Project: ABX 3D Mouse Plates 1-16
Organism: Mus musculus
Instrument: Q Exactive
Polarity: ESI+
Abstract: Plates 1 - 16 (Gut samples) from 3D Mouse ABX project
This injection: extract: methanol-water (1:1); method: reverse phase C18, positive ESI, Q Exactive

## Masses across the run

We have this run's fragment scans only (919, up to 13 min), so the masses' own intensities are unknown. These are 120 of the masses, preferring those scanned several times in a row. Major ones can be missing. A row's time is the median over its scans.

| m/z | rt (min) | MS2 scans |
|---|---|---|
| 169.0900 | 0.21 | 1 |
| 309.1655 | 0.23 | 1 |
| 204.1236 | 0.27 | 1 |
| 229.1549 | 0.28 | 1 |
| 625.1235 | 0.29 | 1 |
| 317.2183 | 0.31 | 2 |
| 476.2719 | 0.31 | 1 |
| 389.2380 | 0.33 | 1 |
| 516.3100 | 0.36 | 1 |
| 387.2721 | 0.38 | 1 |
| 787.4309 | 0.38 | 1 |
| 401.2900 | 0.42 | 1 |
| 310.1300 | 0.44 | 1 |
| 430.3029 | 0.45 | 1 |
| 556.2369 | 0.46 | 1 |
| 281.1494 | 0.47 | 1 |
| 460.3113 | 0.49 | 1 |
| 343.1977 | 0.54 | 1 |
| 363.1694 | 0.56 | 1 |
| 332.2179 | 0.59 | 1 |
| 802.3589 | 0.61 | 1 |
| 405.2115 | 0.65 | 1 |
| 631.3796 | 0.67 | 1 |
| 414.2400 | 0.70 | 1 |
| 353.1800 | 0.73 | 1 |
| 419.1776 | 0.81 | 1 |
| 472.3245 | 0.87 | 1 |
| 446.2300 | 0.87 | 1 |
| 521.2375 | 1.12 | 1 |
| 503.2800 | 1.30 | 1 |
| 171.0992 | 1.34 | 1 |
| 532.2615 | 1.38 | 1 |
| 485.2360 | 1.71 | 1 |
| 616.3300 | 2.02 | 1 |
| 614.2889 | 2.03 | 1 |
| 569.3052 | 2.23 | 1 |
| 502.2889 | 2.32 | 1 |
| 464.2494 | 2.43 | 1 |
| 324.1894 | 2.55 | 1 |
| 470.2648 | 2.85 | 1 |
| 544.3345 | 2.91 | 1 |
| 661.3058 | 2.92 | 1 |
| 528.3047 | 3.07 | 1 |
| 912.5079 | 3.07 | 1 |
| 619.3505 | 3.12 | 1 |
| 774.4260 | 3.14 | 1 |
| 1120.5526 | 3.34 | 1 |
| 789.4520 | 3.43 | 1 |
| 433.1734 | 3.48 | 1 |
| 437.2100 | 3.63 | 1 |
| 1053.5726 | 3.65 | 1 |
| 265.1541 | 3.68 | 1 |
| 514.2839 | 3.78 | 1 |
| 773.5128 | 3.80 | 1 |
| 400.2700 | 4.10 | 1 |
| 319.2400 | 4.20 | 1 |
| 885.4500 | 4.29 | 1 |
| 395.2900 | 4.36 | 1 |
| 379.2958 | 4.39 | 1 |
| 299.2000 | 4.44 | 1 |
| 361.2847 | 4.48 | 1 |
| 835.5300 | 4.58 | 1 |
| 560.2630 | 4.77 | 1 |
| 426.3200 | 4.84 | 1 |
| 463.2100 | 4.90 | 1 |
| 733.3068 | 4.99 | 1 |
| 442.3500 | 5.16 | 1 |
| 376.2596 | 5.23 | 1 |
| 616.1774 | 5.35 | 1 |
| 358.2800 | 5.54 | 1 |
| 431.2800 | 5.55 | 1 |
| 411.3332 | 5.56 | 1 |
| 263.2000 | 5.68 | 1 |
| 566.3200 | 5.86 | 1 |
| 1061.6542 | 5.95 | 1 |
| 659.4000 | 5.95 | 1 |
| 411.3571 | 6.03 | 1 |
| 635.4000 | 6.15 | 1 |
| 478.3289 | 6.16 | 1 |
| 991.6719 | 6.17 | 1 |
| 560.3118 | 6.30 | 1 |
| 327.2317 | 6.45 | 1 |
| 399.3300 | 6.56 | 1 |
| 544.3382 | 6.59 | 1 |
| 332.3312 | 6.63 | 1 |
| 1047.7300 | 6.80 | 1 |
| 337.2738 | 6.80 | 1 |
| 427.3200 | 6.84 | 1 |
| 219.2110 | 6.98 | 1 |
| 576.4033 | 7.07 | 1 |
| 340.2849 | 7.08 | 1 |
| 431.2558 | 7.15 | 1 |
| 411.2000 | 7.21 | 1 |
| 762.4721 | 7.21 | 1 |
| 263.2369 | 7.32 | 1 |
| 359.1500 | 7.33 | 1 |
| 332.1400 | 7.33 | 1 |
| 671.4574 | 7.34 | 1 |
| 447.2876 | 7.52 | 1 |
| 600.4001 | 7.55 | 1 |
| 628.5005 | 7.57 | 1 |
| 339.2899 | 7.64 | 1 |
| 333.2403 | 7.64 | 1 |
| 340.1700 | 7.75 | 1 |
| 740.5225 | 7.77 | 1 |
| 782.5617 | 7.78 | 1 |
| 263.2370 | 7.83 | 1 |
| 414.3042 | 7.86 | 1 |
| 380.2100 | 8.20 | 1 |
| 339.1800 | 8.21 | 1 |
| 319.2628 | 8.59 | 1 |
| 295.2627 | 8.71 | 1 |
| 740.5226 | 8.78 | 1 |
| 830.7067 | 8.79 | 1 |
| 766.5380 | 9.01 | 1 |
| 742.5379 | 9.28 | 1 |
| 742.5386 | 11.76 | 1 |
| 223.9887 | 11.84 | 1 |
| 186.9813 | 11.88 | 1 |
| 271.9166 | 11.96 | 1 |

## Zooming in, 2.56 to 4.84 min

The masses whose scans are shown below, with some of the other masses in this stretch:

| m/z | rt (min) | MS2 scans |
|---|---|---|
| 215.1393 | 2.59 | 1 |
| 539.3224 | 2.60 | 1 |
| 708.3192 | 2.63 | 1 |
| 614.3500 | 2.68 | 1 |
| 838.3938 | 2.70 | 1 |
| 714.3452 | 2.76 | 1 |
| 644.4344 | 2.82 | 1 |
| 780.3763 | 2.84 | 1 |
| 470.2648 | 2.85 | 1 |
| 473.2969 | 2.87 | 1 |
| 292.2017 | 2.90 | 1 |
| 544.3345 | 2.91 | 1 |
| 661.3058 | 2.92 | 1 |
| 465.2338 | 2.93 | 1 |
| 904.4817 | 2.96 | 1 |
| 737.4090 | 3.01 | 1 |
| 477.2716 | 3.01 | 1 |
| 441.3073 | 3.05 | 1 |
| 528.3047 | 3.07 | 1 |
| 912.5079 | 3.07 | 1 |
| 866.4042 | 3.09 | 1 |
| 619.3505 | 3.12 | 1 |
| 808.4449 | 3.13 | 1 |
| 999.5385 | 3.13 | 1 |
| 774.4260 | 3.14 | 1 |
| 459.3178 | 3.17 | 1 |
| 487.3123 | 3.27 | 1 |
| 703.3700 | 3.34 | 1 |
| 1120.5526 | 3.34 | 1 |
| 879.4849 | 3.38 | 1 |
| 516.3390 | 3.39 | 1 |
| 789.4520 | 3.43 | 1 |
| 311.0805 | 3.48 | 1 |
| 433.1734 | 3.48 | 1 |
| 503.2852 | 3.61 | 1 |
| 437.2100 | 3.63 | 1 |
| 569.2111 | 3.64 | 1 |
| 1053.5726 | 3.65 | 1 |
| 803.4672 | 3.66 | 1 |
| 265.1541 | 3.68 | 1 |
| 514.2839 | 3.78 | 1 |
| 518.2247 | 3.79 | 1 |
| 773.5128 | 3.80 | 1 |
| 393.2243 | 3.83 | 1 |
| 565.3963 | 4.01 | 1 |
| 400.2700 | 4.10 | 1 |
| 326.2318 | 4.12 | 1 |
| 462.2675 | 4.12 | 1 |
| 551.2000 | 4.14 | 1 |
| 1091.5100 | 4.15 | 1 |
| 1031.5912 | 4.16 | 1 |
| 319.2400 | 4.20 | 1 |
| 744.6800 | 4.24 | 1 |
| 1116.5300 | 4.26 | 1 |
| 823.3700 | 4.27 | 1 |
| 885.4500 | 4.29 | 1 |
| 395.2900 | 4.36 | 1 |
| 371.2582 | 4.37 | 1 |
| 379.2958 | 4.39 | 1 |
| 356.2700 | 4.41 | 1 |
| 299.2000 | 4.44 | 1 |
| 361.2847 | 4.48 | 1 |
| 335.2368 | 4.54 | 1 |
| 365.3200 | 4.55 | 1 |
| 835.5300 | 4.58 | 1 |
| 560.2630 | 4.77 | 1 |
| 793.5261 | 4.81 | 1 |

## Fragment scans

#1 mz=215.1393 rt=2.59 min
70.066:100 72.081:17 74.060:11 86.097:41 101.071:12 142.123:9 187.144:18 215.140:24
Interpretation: Composition C10H19N2O3+; not identified further. Possibly formed in the source.
Annotated peaks:
- 70.066 C4H8N+ loss of C6H11NO3
- 72.081 C4H10N+ loss of C6H9NO3
- 74.060 C3H8NO+ loss of C7H11NO2
- 86.097 C5H12N+ loss of C5H7NO3
- 101.071 C4H9N2O+ loss of C6H10O2
- 142.123 C8H16NO+ loss of C2H3NO2
- 187.144 C9H19N2O2+ loss of CO
- 215.140 C10H19N2O3+ precursor

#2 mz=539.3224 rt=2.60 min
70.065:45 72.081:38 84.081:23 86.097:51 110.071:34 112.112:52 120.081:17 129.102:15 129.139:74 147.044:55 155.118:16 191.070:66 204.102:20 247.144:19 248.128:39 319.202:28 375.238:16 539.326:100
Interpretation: Ion C30H43N4O5+, likely [M+H]+ of C30H42N4O5; structure open.
Annotated peaks:
- 70.065 C4H8N+
- 72.081 C4H10N+
- 84.081 C5H10N+
- 86.097 C5H12N+
- 110.071 C5H8N3+
- 112.112 C7H14N+
- 120.081 C8H10N+
- 129.139 C7H17N2+
- 147.044 C9H7O2+
- 155.118 C8H15N2O+
- 191.070 C11H11O3+
- 204.102 C12H14NO2+
- 247.144 C14H19N2O2+
- 248.128 C14H18NO3+
- 319.202 C18H27N2O3+
- 539.326 C30H43N4O5+ precursor

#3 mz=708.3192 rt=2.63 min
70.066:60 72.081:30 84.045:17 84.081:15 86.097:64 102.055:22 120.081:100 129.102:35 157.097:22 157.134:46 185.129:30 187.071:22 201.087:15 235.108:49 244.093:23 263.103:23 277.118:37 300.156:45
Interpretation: Ion C31H46N7O12+, likely [M+H]+ of C31H45N7O12; structure open.
Annotated peaks:
- 70.066 C4H8N+
- 72.081 C4H10N+
- 84.045 C4H6NO+
- 84.081 C5H10N+
- 86.097 C5H12N+
- 102.055 C4H8NO2+
- 120.081 C8H10N+
- 157.097 C7H13N2O2+
- 157.134 C8H17N2O+
- 185.129 C9H17N2O2+
- 187.071 C7H11N2O4+
- 201.087 C8H13N2O4+
- 235.108 C12H15N2O3+
- 244.093 C9H14N3O5+
- 263.103 C13H15N2O4+
- 277.118 C14H17N2O4+
- 300.156 C13H22N3O5+

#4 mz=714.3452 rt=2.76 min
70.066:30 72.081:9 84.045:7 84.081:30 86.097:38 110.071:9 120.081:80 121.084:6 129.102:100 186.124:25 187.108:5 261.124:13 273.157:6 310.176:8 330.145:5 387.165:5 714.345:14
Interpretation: Ion C34H48N7O10+, likely [M+H]+ of C34H47N7O10; structure open.
Annotated peaks:
- 70.066 C4H8N+
- 72.081 C4H10N+
- 84.045 C4H6NO+
- 84.081 C5H10N+
- 86.097 C5H12N+
- 110.071 C5H8N3+
- 120.081 C8H10N+
- 186.124 C8H16N3O2+
- 187.108 C8H15N2O3+
- 261.124 C14H17N2O3+
- 273.157 C11H21N4O4+
- 310.176 C15H24N3O4+
- 387.165 C18H27O9+
- 714.345 C34H48N7O10+ precursor

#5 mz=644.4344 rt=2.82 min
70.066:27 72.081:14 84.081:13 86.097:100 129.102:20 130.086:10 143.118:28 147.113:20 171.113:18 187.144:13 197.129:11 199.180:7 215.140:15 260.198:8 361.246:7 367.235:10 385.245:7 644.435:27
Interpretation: Ion C30H58N7O8+, likely [M+H]+ of C30H57N7O8; structure open.
Annotated peaks:
- 70.066 C4H8N+
- 72.081 C4H10N+
- 84.081 C5H10N+
- 86.097 C5H12N+
- 130.086 C6H12NO2+
- 143.118 C7H15N2O+
- 147.113 C6H15N2O2+
- 171.113 C8H15N2O2+
- 187.144 C9H19N2O2+
- 197.129 C10H17N2O2+
- 199.180 C11H23N2O+
- 215.140 C10H19N2O3+
- 260.198 C12H26N3O3+
- 361.246 C16H33N4O5+
- 367.235 C18H31N4O4+
- 385.245 C18H33N4O5+
- 644.435 C30H58N7O8+ precursor

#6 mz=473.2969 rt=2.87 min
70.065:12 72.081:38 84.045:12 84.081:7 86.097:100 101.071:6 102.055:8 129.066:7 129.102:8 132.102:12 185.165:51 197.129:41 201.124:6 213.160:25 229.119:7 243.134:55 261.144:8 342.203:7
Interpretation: Ion C22H41N4O7+, likely [M+H]+ of C22H40N4O7; structure open.
Annotated peaks:
- 70.065 C4H8N+
- 72.081 C4H10N+
- 84.045 C4H6NO+
- 84.081 C5H10N+
- 86.097 C5H12N+
- 101.071 C4H9N2O+
- 102.055 C4H8NO2+
- 129.066 C5H9N2O2+
- 132.102 C6H14NO2+
- 185.165 C10H21N2O+
- 197.129 C10H17N2O2+
- 201.124 C9H17N2O3+
- 213.160 C11H21N2O2+
- 229.119 C10H17N2O4+
- 243.134 C11H19N2O4+
- 261.144 C11H21N2O5+
- 342.203 C16H28N3O5+ loss of C6H13NO2

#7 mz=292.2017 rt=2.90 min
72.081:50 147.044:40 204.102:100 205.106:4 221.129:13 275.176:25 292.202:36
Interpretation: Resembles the [M+H]+ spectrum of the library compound (NCCCCNCCCNC(=O)C=Cc1ccccc1, m/z 276.2070); the precursor differs by +O. Formula C16H25N3O2, [M+H]+. Suggests an extra oxygen (hydroxylated or oxidized form).
Annotated peaks:
- 72.081 C4H10N+
- 147.044 C9H7O2+ loss of C7H19N3
- 204.102 C12H14NO2+ loss of C4H12N2
- 221.129 C12H17N2O2+ loss of C4H9N
- 275.176 C16H23N2O2+ loss of NH3
- 292.202 C16H26N3O2+ precursor

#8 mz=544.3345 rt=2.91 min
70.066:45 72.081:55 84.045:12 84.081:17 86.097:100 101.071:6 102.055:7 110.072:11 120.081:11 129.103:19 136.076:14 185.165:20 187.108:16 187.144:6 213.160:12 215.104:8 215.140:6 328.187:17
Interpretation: Composition C25H46N5O8+; not identified further. This ion alone may not settle the call.
Annotated peaks:
- 70.066 C4H8N+
- 72.081 C4H10N+
- 84.045 C4H6NO+
- 84.081 C5H10N+
- 86.097 C5H12N+
- 101.071 C4H9N2O+
- 102.055 C4H8NO2+
- 110.072 C5H8N3+
- 120.081 C8H10N+
- 136.076 C8H10NO+
- 185.165 C10H21N2O+
- 187.108 C8H15N2O3+
- 187.144 C9H19N2O2+
- 213.160 C11H21N2O2+
- 215.104 C9H15N2O4+
- 215.140 C10H19N2O3+
- 328.187 C15H26N3O5+

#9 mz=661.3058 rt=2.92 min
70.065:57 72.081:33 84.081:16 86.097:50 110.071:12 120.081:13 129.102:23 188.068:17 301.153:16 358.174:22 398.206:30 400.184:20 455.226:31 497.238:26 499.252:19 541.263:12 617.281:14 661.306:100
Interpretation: Ion C30H46N4NaO11+, likely [M+Na]+ of C30H46N4O11; structure open. Likely class: Carboxylic acids and derivatives.
Possible structures for C30H46N4O11 [M+Na]+ (probability):
- CC(C)CC(NC(=O)C(NCC(=O)C(O)C(O)C(O)CO)C(C)O)C(=O)NC(Cc1ccccc1)C(=O)N1CCCC1C(=O)O (in silico) 9%
- CC(C)CC(NC(=O)C1CCCN1C(=O)C(NCC(=O)C(O)C(O)C(O)CO)C(C)O)C(=O)NC(Cc1ccccc1)C(=O)O (in silico) 7%
- something else 84%
Annotated peaks:
- 70.065 C4H8N+
- 72.081 C4H10N+
- 84.081 C5H10N+
- 86.097 C5H12N+
- 110.071 C5H8N3+
- 120.081 C8H10N+
- 188.068 C9H11NNaO2+
- 301.153 C15H22N2NaO3+
- 358.174 C17H25N3NaO4+
- 398.206 C20H29N3NaO4+
- 661.306 C30H46N4NaO11+ precursor

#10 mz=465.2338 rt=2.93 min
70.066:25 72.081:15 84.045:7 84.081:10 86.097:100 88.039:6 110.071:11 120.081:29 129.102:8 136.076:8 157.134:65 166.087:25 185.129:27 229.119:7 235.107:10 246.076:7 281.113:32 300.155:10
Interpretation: Ion C22H33N4O7+, likely [M+H]+ of C22H32N4O7; structure open. Likely class: Polypeptides.
Possible structures for C22H32N4O7 [M+H]+ (probability):
- CC(C)CC(NC(=O)C(C)N)C(=O)NC(CC(=O)O)C(=O)NC(Cc1ccccc1)C(=O)O (in silico) 14%
- CCC(C)C(NC(=O)C(C)N)C(=O)NC(CC(=O)O)C(=O)NC(Cc1ccccc1)C(=O)O (in silico) 3%
- something else 83%
Annotated peaks:
- 70.066 C4H8N+
- 72.081 C4H10N+
- 84.045 C4H6NO+
- 84.081 C5H10N+
- 86.097 C5H12N+
- 88.039 C3H6NO2+
- 110.071 C5H8N3+
- 120.081 C8H10N+
- 136.076 C8H10NO+
- 157.134 C8H17N2O+
- 166.087 C9H12NO2+
- 185.129 C9H17N2O2+
- 229.119 C10H17N2O4+
- 235.107 C12H15N2O3+
- 246.076 C13H12NO4+
- 281.113 C13H17N2O5+ loss of C9H16N2O2
- 300.155 C13H22N3O5+ loss of C9H11NO2

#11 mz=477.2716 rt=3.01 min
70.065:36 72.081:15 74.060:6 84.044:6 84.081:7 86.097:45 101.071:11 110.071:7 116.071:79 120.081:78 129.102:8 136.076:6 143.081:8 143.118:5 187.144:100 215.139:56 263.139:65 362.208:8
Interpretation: Ion C24H37N4O6+, likely [M+H]+ of C24H36N4O6; structure open. Likely class: Polypeptides.
Possible structures for C24H36N4O6 [M+H]+ (probability):
- CCC(C)C(NC(=O)C(N)C(C)O)C(=O)NC(Cc1ccccc1)C(=O)N1CCCC1C(=O)O (in silico) 19%
- CC(C)CC(NC(=O)C(N)C(C)O)C(=O)NC(Cc1ccccc1)C(=O)N1CCCC1C(=O)O (in silico) 3%
- something else 78%
Annotated peaks:
- 70.065 C4H8N+
- 72.081 C4H10N+
- 74.060 C3H8NO+
- 84.044 C4H6NO+
- 84.081 C5H10N+
- 86.097 C5H12N+
- 101.071 C4H9N2O+
- 110.071 C5H8N3+
- 116.071 C5H10NO2+
- 120.081 C8H10N+
- 136.076 C8H10NO+
- 143.081 C6H11N2O2+
- 143.118 C7H15N2O+
- 187.144 C9H19N2O2+
- 215.139 C10H19N2O3+
- 263.139 C14H19N2O3+
- 362.208 C19H28N3O4+ loss of C5H9NO2

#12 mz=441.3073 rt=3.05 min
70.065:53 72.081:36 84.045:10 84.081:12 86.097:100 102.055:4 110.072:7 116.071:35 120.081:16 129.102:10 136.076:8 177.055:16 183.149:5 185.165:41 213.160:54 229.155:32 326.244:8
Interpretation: Ion C22H41N4O5+, likely [M+H]+ of C22H40N4O5; structure open.
Annotated peaks:
- 70.065 C4H8N+
- 72.081 C4H10N+
- 84.045 C4H6NO+
- 84.081 C5H10N+
- 86.097 C5H12N+
- 102.055 C4H8NO2+
- 110.072 C5H8N3+
- 116.071 C5H10NO2+
- 120.081 C8H10N+
- 136.076 C8H10NO+
- 177.055 C10H9O3+
- 183.149 C10H19N2O+
- 185.165 C10H21N2O+
- 213.160 C11H21N2O2+
- 229.155 C11H21N2O3+
- 326.244 C17H32N3O3+ loss of C5H9NO2

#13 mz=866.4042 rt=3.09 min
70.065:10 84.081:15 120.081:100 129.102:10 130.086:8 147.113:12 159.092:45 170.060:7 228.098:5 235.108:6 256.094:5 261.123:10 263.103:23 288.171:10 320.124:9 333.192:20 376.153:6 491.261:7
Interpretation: Ion C41H56N9O12+, likely [M+H]+ of C41H55N9O12; structure open. Likely class: Polypeptides.
Possible structures for C41H55N9O12 [M+H]+ (probability):
- CC(=O)NC(C)C(=O)NC(Cc1ccccc1)C(=O)NC(CC(=O)O)C(=O)NCC(=O)NC(C(=O)NC(Cc1c[nH]c2ccccc12)C(=O)NC(CCCCN)C(=O)O)C(C)O (in silico) 12%
- something else 88%
Annotated peaks:
- 70.065 C4H8N+
- 84.081 C5H10N+
- 120.081 C8H10N+
- 130.086 C6H12NO2+
- 147.113 C6H15N2O2+
- 159.092 C10H11N2+
- 170.060 C11H8NO+
- 228.098 C9H14N3O4+
- 235.108 C12H15N2O3+
- 261.123 C14H17N2O3+
- 263.103 C13H15N2O4+
- 288.171 C16H22N3O2+
- 320.124 C15H18N3O5+

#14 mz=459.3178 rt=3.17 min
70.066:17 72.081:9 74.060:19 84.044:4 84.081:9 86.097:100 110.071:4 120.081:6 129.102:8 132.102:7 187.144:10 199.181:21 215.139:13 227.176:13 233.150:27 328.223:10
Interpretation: Ion C22H43N4O6+, likely [M+H]+ of C22H42N4O6; structure open.
Annotated peaks:
- 70.066 C4H8N+
- 72.081 C4H10N+
- 74.060 C3H8NO+
- 84.044 C4H6NO+
- 84.081 C5H10N+
- 86.097 C5H12N+
- 110.071 C5H8N3+
- 120.081 C8H10N+
- 132.102 C6H14NO2+
- 187.144 C9H19N2O2+
- 199.181 C11H23N2O+
- 215.139 C10H19N2O3+
- 227.176 C12H23N2O2+
- 233.150 C10H21N2O4+
- 328.223 C16H30N3O4+ loss of C6H13NO2

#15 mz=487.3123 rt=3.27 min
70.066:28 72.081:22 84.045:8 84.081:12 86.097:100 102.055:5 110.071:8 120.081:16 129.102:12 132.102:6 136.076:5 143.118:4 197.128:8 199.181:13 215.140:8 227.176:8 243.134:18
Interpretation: Composition C23H43N4O7+; not identified further.
Annotated peaks:
- 70.066 C4H8N+
- 72.081 C4H10N+
- 84.045 C4H6NO+
- 84.081 C5H10N+
- 86.097 C5H12N+
- 102.055 C4H8NO2+
- 110.071 C5H8N3+
- 120.081 C8H10N+
- 132.102 C6H14NO2+
- 136.076 C8H10NO+
- 143.118 C7H15N2O+
- 197.128 C10H17N2O2+
- 199.181 C11H23N2O+
- 215.140 C10H19N2O3+
- 227.176 C12H23N2O2+
- 243.134 C11H19N2O4+

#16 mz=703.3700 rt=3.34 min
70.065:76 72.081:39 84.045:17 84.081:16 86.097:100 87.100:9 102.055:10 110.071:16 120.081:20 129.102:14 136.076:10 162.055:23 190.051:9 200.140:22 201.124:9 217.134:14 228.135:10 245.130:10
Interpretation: Low-mass fragments fit 136.076 C8H10NO+, 120.081 C8H10N+, 110.071 C5H8N3+, 102.055 C4H8NO2+, 86.097 C5H12N+, 84.081 C5H10N+, 84.045 C4H6NO+, 72.081 C4H10N+, 70.065 C4H8N+. Commonly read as 120.081 (phenylalanine immonium), 110.071 (histidine immonium), 86.097 (leucine or isoleucine immonium), though other structures fit.

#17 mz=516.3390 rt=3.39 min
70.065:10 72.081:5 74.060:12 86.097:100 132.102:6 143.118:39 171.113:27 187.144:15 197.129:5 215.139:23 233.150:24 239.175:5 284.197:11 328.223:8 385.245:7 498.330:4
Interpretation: Ion C24H46N5O7+, likely [M+H]+ of C24H45N5O7; structure open.
Annotated peaks:
- 70.065 C4H8N+
- 72.081 C4H10N+
- 74.060 C3H8NO+
- 86.097 C5H12N+
- 132.102 C6H14NO2+
- 143.118 C7H15N2O+
- 171.113 C8H15N2O2+
- 187.144 C9H19N2O2+
- 197.129 C10H17N2O2+
- 215.139 C10H19N2O3+
- 233.150 C10H21N2O4+
- 239.175 C13H23N2O2+
- 284.197 C14H26N3O3+
- 328.223 C16H30N3O4+ loss of C8H16N2O3
- 385.245 C18H33N4O5+ loss of C6H13NO2
- 498.330 C24H44N5O6+ loss of H2O

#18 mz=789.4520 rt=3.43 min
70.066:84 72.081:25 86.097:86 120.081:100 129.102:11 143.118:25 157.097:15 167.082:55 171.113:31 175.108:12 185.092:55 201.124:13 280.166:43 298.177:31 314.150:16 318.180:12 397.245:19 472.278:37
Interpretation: Ion C38H61N8O10+, likely [M+H]+ of C38H60N8O10; structure open.
Annotated peaks:
- 70.066 C4H8N+
- 72.081 C4H10N+
- 86.097 C5H12N+
- 120.081 C8H10N+
- 143.118 C7H15N2O+
- 157.097 C7H13N2O2+
- 167.082 C8H11N2O2+
- 171.113 C8H15N2O2+
- 175.108 C7H15N2O3+
- 185.092 C8H13N2O3+
- 201.124 C9H17N2O3+
- 280.166 C14H22N3O3+
- 314.150 C17H20N3O3+
- 472.278 C21H38N5O7+

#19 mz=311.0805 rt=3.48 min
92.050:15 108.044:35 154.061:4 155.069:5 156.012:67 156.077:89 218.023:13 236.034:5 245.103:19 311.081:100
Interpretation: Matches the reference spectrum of Sulfadimethoxine. Formula C12H14N4O4S, ion [M+H]+, structure COc1cc(NS(=O)(=O)c2ccc(N)cc2)nc(OC)n1. The spectrum does not separate it from Sulfadoxine (COc1ncnc(NS(=O)(=O)c2ccc(N)cc2)c1OC).
Annotated peaks:
- 92.050 C6H6N+
- 108.044 C6H6NO+
- 154.061 C6H8N3O2+ loss of C6H7NO2S
- 156.012 C6H6NO2S+ loss of C6H9N3O2
- 156.077 C6H10N3O2+ loss of C6H5NO2S
- 218.023 C6H8N3O4S+ loss of C6H7N
- 245.103 C12H13N4O2+ loss of H2O2S
- 311.081 C12H15N4O4S+ precursor

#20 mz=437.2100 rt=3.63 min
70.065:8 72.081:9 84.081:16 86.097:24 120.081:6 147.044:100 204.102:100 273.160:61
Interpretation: Ion C25H29N2O5+, likely [M+H]+ of C25H28N2O5; structure open.
Annotated peaks:
- 70.065 C4H8N+
- 72.081 C4H10N+
- 84.081 C5H10N+
- 86.097 C5H12N+
- 120.081 C8H10N+
- 147.044 C9H7O2+
- 204.102 C12H14NO2+
- 273.160 C16H21N2O2+ loss of C9H8O3

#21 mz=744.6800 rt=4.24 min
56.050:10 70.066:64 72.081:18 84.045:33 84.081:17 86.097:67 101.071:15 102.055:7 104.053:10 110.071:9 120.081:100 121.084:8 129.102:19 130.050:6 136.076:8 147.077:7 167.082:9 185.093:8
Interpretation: Low-mass fragments fit 167.082 C8H11N2O2+, 147.077 C5H11N2O3+, 136.076 C8H10NO+, 130.050 C5H8NO3+, 120.081 C8H10N+, 110.071 C5H8N3+, 102.055 C4H8NO2+, 101.071 C4H9N2O+, 86.097 C5H12N+, 84.081 C5H10N+, 84.045 C4H6NO+, 72.081 C4H10N+, 70.066 C4H8N+, 56.050 C3H6N+. Commonly read as 120.081 (phenylalanine immonium), 86.097 (leucine or isoleucine immonium), 84.081 (lysine or pipecolate immonium), though other structures fit. Ranked ion formulas (unconfirmed): C43H90N3O6+ 0.13.

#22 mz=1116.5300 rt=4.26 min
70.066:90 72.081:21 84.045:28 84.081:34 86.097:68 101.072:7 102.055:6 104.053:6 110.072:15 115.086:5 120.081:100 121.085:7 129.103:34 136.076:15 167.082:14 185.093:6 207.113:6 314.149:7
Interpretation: Low-mass fragments fit 167.082 C8H11N2O2+, 136.076 C8H10NO+, 120.081 C8H10N+, 110.072 C5H8N3+, 102.055 C4H8NO2+, 101.072 C4H9N2O+, 86.097 C5H12N+, 84.081 C5H10N+, 84.045 C4H6NO+, 72.081 C4H10N+, 70.066 C4H8N+. Commonly read as 120.081 (phenylalanine immonium), 110.072 (histidine immonium), 86.097 (leucine or isoleucine immonium), though other structures fit.

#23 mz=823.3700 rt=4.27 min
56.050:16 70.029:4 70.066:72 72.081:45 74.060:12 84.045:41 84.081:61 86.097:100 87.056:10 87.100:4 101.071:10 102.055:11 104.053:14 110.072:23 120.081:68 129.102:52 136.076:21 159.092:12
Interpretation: Low-mass fragments fit 159.092 C10H11N2+, 136.076 C8H10NO+, 120.081 C8H10N+, 110.072 C5H8N3+, 102.055 C4H8NO2+, 101.071 C4H9N2O+, 87.056 C3H7N2O+, 86.097 C5H12N+, 84.081 C5H10N+, 84.045 C4H6NO+, 74.060 C3H8NO+, 72.081 C4H10N+, 70.066 C4H8N+, 56.050 C3H6N+. Commonly read as 136.076 (tyrosine immonium), 120.081 (phenylalanine immonium), 110.072 (histidine immonium), though other structures fit.

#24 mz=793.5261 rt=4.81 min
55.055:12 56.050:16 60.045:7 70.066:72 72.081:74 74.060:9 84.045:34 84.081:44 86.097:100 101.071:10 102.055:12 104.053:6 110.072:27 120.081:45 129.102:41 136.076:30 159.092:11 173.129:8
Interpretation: Low-mass fragments fit 173.129 C8H17N2O2+, 159.092 C10H11N2+, 136.076 C8H10NO+, 120.081 C8H10N+, 110.072 C5H8N3+, 102.055 C4H8NO2+, 101.071 C4H9N2O+, 86.097 C5H12N+, 84.081 C5H10N+, 84.045 C4H6NO+, 74.060 C3H8NO+, 72.081 C4H10N+, 70.066 C4H8N+, 60.045 C2H6NO+, 56.050 C3H6N+, 55.055 C4H7+. Commonly read as 136.076 (tyrosine immonium), 120.081 (phenylalanine immonium), 110.072 (histidine immonium), though other structures fit.

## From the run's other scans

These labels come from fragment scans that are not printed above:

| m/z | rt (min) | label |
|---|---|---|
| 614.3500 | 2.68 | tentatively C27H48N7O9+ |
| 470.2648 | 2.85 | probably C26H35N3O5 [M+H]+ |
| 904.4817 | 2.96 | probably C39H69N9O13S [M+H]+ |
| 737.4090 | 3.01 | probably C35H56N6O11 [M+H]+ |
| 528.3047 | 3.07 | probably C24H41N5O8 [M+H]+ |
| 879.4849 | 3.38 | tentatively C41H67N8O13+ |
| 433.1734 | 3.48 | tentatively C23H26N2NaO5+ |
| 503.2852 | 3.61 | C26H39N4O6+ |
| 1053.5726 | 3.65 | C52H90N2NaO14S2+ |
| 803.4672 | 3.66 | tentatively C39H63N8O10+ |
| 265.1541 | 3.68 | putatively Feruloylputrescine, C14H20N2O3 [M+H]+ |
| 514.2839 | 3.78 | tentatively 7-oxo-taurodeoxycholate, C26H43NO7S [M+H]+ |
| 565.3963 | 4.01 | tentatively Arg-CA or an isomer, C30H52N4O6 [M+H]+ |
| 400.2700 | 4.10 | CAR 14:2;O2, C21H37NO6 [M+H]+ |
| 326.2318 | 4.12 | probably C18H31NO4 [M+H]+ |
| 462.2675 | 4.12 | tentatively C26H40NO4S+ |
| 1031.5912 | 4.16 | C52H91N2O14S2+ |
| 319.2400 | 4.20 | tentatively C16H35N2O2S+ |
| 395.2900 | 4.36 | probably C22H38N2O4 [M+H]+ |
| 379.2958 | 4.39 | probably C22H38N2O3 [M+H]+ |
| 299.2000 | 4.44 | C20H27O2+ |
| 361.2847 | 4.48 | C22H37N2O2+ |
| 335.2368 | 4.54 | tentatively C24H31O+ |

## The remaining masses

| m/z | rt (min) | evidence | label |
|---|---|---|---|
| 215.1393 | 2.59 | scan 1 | C10H19N2O3+ |
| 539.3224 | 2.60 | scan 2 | probably C30H42N4O5 [M+H]+ |
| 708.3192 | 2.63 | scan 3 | probably C31H45N7O12 [M+H]+ |
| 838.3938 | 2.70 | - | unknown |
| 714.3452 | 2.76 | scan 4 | probably C34H47N7O10 [M+H]+ |
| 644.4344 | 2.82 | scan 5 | probably C30H57N7O8 [M+H]+ |
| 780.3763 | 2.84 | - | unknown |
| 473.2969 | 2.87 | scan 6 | probably C22H40N4O7 [M+H]+ |
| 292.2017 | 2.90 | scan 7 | probably C16H25N3O2 [M+H]+ |
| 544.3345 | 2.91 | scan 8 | probably C25H46N5O8+ |
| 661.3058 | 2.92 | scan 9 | probably C30H46N4O11 [M+Na]+ |
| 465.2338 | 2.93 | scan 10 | probably C22H32N4O7 [M+H]+ |
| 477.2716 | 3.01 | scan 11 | probably C24H36N4O6 [M+H]+ |
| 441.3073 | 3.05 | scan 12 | probably C22H40N4O5 [M+H]+ |
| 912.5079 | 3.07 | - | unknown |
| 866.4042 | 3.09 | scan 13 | probably C41H55N9O12 [M+H]+ |
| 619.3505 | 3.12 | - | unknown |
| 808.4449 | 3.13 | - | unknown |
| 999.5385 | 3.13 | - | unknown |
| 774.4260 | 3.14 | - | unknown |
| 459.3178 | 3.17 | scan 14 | probably C22H42N4O6 [M+H]+ |
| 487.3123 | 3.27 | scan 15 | C23H43N4O7+ |
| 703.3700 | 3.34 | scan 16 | unknown |
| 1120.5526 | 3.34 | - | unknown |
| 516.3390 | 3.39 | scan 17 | probably C24H45N5O7 [M+H]+ |
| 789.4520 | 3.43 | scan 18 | probably C38H60N8O10 [M+H]+ |
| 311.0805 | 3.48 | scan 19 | putatively Sulfadimethoxine or an isomer, C12H14N4O4S [M+H]+, often an added standard |
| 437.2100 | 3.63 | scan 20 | probably C25H28N2O5 [M+H]+ |
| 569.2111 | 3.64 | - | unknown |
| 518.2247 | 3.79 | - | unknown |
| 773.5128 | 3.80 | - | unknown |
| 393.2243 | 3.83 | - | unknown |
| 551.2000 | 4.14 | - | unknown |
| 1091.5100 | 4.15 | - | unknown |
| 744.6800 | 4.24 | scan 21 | unknown |
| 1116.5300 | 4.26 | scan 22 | unknown |
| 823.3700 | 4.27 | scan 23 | unknown |
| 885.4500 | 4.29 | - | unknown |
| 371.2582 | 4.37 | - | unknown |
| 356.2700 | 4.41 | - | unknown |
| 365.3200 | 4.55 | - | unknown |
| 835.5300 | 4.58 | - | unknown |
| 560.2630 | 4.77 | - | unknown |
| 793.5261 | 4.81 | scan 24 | unknown |